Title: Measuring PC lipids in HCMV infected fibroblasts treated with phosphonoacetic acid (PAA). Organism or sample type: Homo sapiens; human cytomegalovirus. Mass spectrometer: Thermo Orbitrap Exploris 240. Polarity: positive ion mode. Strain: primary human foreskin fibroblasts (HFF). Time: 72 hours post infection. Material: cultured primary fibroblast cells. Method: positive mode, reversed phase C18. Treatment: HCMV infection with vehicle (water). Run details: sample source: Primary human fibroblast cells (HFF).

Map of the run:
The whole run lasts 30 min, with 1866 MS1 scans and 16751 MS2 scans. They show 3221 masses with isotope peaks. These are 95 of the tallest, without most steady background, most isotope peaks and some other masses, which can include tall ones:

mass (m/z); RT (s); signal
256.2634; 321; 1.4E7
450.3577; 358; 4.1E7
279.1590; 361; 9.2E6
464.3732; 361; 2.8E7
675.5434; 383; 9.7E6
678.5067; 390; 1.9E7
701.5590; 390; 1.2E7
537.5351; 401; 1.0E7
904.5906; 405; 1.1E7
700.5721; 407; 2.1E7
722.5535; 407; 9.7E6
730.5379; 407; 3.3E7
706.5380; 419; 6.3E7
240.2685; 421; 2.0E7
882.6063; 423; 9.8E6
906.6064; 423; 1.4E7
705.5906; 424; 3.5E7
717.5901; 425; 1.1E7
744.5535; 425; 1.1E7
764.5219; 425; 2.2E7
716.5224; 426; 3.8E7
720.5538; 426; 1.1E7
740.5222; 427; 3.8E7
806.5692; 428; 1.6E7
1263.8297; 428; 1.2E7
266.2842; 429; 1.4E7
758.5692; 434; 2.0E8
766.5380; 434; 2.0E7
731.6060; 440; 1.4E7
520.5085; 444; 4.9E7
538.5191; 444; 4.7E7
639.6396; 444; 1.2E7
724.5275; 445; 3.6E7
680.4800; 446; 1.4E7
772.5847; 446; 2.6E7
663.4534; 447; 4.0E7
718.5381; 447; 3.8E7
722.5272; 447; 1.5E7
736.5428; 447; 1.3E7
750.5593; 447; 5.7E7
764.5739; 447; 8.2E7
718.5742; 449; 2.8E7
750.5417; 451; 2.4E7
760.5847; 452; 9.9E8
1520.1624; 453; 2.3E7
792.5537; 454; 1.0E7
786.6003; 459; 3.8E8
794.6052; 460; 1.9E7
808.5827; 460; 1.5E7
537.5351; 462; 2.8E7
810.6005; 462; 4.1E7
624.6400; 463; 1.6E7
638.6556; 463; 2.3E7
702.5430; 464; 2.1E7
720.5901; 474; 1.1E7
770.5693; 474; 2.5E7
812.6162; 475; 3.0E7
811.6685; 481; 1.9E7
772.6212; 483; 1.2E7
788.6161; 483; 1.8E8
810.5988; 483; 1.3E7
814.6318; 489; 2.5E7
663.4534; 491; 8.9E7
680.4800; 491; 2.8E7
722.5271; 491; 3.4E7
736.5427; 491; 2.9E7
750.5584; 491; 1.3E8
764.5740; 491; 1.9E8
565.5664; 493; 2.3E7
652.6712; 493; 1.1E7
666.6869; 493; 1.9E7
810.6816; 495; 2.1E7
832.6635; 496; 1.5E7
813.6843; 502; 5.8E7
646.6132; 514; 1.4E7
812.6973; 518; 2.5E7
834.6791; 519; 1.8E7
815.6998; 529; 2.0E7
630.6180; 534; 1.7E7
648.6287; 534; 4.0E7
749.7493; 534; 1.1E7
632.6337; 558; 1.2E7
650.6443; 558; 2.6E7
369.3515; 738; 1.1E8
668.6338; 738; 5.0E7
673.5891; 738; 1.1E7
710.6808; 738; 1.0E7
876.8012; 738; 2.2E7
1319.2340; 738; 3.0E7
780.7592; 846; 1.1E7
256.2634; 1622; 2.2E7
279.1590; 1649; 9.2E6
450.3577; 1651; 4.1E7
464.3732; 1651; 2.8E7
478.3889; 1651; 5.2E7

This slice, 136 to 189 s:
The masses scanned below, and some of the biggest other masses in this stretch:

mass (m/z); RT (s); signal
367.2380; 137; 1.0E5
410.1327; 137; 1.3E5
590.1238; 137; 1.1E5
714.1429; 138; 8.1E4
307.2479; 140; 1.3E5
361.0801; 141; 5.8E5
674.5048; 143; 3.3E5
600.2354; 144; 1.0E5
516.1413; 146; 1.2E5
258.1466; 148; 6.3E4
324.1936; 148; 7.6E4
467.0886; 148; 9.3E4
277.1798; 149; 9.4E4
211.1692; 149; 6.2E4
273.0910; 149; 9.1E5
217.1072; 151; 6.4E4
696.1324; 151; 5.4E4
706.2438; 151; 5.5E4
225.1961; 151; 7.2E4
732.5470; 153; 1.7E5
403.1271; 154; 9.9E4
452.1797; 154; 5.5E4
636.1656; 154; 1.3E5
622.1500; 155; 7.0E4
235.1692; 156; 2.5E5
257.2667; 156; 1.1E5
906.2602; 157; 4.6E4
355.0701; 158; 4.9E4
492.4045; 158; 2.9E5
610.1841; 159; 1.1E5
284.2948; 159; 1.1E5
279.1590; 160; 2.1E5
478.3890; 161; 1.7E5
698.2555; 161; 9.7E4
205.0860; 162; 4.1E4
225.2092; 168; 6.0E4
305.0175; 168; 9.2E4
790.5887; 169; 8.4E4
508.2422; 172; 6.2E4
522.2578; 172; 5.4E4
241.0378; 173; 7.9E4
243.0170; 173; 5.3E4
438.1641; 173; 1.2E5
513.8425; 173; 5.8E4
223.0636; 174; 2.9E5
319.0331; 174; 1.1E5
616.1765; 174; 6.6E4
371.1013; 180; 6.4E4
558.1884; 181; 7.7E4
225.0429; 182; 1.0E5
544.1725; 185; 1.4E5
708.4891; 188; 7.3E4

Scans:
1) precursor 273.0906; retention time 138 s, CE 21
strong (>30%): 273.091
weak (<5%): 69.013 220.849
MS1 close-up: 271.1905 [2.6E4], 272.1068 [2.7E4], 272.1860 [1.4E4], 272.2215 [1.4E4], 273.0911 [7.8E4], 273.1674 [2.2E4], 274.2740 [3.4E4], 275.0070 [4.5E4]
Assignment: Ion formula probably C19H13O2+. A better scan would help confirm this.

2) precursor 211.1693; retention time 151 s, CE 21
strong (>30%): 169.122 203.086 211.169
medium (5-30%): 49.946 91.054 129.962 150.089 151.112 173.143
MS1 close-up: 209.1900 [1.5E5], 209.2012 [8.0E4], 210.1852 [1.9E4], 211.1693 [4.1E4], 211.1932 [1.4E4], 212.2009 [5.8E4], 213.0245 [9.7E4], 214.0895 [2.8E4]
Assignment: Mass differences fit C3H6 to 169.122. Composition C13H23O2+; not identified further.

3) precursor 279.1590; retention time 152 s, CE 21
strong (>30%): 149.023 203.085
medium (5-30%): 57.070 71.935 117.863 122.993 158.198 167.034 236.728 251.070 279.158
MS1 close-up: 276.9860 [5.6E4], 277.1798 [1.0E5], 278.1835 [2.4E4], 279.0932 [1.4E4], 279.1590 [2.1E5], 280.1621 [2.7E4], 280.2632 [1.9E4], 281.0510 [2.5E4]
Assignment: Ion C16H23O4+, likely [M+H]+ of C16H22O4; structure open. Confidence 0.93. Class: Benzene and substituted derivatives. A better scan would help confirm this.

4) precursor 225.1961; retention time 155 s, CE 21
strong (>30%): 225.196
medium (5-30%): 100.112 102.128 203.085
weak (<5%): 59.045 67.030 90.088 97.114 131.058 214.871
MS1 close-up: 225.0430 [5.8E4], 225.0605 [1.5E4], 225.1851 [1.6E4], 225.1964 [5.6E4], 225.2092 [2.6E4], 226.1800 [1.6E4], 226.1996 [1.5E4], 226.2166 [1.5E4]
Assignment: Fragment formulas: 102.128 C6H16N+, 100.112 C6H14N+, 67.030 C3H3N2+. Ion formula probably C13H25N2O+. Confidence 0.72. The spectrum may be mixed.
Ranked candidates for C13H24N2O [M+H]+:
- Dicyclohexylurea, O=C(NC1CCCCC1)NC1CCCCC1: 0.20
- not listed: 0.80

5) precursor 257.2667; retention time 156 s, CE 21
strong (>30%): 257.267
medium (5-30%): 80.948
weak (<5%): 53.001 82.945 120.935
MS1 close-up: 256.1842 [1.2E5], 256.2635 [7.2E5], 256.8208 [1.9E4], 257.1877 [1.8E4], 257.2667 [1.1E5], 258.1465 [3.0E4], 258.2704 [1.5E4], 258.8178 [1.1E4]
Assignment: Ion formula probably C16H34NO+. What was isolated is the M+1 isotope of that ion.

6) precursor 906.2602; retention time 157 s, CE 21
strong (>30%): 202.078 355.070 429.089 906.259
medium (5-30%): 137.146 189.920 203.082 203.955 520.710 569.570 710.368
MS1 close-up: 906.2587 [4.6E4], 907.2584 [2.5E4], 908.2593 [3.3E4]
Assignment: Likely siloxane background ion. A better scan would help confirm this. Confidence 0.93.

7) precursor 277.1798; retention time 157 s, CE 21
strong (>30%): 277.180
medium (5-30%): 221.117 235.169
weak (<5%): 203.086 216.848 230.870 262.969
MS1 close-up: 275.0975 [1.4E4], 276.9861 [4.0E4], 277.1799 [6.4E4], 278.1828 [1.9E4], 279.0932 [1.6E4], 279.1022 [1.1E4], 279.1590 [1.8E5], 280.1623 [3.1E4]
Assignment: Mass differences fit C2H2O to 235.169, C4H8 to 221.117. Ion formula probably C17H25O3+. A better scan would help confirm this.

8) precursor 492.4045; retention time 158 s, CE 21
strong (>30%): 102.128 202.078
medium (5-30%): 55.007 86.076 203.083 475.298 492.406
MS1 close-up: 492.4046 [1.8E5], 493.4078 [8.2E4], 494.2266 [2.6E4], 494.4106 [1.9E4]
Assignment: Ion formula probably C30H54NO4+. A better scan would help confirm this.

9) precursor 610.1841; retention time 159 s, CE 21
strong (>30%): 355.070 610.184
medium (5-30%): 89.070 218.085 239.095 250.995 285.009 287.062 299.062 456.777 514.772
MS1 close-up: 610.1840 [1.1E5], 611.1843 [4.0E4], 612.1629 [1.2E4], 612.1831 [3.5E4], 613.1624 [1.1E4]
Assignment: Likely siloxane background ion. A better scan would help confirm this. Confidence 0.93.

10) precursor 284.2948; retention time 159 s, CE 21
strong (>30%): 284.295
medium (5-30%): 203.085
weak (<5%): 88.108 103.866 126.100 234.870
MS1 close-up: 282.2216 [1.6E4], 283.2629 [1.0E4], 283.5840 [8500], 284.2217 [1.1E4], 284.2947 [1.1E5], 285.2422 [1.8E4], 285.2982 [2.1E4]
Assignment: Ion formula probably C18H38NO+.

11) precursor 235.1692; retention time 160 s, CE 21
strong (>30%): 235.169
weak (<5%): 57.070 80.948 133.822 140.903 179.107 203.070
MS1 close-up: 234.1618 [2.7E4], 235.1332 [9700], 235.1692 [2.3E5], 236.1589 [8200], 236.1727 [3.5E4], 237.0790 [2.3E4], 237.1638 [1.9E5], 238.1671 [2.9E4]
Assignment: Mass differences fit C4H8 to 179.107. Assigned ions: 179.107 C11H15O2+, 57.070 C4H9+. Ion formula probably C15H23O2+.

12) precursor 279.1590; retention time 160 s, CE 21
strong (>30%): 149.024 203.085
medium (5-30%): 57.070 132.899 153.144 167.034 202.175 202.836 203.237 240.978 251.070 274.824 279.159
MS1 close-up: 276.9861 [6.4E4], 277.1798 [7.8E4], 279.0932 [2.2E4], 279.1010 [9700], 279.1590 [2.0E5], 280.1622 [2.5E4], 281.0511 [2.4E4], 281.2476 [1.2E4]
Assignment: Ion C16H23O4+, likely [M+H]+ of C16H22O4; structure open. Confidence 0.93. Class: Benzene and substituted derivatives. A better scan would help confirm this.

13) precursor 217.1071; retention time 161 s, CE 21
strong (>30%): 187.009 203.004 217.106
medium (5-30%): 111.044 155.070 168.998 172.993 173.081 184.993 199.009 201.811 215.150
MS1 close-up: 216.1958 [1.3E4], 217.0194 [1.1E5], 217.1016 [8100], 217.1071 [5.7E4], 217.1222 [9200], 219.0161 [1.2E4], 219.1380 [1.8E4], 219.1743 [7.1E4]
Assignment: Ion formula probably C10H17O5+. The call may need more than this one scan. The spectrum may be mixed.

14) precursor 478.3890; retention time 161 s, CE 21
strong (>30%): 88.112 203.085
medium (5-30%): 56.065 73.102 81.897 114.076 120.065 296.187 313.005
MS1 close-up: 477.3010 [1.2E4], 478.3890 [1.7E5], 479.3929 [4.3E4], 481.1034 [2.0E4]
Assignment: Ion formula probably C29H52NO4+.

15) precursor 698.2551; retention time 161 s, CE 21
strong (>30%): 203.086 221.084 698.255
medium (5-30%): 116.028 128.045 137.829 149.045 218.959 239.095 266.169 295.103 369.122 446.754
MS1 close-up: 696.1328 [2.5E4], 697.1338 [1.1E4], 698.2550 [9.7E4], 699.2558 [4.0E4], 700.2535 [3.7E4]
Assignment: Likely siloxane background ion. A better scan would help confirm this. Confidence 0.93.

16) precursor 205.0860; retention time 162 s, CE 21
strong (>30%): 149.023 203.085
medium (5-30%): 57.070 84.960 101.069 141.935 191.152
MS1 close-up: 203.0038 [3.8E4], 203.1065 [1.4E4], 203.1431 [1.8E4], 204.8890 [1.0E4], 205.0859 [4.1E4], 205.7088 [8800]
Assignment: Mass differences fit C4H8 to 149.023. Ion formula probably C12H13O3+.

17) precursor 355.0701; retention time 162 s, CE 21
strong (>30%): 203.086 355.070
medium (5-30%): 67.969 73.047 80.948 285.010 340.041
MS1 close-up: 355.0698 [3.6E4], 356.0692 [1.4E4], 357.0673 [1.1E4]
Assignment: Likely siloxane background ion. Confidence 0.95.

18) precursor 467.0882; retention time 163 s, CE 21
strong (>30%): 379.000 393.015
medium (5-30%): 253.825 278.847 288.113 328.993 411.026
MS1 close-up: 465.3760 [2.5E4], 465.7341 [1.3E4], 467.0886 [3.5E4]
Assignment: Mass differences fit C4H8 to 411.026. Candidate ion formulas, none certain: C21H20N2NaO7S+ 0.08.

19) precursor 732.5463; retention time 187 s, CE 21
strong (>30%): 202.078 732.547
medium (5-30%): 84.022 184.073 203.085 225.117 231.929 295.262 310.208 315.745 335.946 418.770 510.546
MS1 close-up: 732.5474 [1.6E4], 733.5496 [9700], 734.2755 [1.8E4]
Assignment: Likely PPG (12), CC(O)COC(C)COC(C)COC(C)COC(C)COC(C)COC(C)COC(C)COC(C)COC(C)COC(C)COC(C)CO or a close isomer (C36H74O13, [M+NH4]+). Confidence 0.73. Class: Organooxygen compounds. A better scan would help confirm this.
Ranked candidates for C36H74O13 [M+NH4]+:
- PPG (12), CC(O)COC(C)COC(C)COC(C)COC(C)COC(C)COC(C)COC(C)COC(C)COC(C)COC(C)COC(C)CO: 0.38
- not listed: 0.62

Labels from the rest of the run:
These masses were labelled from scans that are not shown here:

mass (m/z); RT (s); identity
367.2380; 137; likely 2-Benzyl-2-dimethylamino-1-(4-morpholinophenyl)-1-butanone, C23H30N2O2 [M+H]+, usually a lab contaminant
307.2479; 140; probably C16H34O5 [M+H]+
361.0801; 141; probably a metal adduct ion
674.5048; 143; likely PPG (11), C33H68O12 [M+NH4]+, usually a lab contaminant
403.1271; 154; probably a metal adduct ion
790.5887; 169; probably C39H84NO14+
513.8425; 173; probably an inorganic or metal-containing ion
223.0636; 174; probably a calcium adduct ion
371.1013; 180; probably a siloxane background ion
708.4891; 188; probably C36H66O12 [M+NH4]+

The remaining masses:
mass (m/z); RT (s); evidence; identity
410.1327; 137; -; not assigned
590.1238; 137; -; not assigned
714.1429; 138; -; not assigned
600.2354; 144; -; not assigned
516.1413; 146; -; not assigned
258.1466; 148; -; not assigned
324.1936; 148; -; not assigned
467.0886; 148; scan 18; not assigned
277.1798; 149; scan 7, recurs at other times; tentatively C17H25O3+ (perhaps background, or a peak's tail)
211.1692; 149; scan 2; probably C13H23O2+
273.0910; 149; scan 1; tentatively C19H13O2+
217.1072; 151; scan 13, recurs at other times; tentatively C10H17O5+ (the spectrum may be mixed) (perhaps background, or a peak's tail)
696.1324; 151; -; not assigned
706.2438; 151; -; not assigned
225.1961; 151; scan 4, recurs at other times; tentatively C13H25N2O+ (the spectrum may be mixed) (perhaps background, or a peak's tail)
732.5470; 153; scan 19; likely PPG (12) or an isomer, C36H74O13 [M+NH4]+, usually a lab contaminant
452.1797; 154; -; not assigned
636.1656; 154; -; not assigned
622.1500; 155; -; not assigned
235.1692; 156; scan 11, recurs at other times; tentatively C15H23O2+ (perhaps background, or a peak's tail)
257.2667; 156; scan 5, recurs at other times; perhaps an isotope peak of C16H34NO+ (perhaps background, or a peak's tail)
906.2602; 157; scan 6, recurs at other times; probably a siloxane background ion (perhaps background, or a peak's tail)
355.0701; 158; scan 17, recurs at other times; probably a siloxane background ion (perhaps background, or a peak's tail)
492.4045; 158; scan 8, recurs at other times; tentatively C30H54NO4+ (perhaps background, or a peak's tail)
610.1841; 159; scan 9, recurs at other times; probably a siloxane background ion (perhaps background, or a peak's tail)
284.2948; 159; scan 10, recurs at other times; tentatively C18H38NO+ (perhaps background, or a peak's tail)
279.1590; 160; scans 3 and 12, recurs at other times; probably C16H22O4 [M+H]+ (perhaps background, or a peak's tail)
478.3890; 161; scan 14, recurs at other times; tentatively C29H52NO4+ (perhaps background, or a peak's tail)
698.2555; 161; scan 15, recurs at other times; probably a siloxane background ion (perhaps background, or a peak's tail)
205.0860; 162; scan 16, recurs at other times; tentatively C12H13O3+ (perhaps background, or a peak's tail)
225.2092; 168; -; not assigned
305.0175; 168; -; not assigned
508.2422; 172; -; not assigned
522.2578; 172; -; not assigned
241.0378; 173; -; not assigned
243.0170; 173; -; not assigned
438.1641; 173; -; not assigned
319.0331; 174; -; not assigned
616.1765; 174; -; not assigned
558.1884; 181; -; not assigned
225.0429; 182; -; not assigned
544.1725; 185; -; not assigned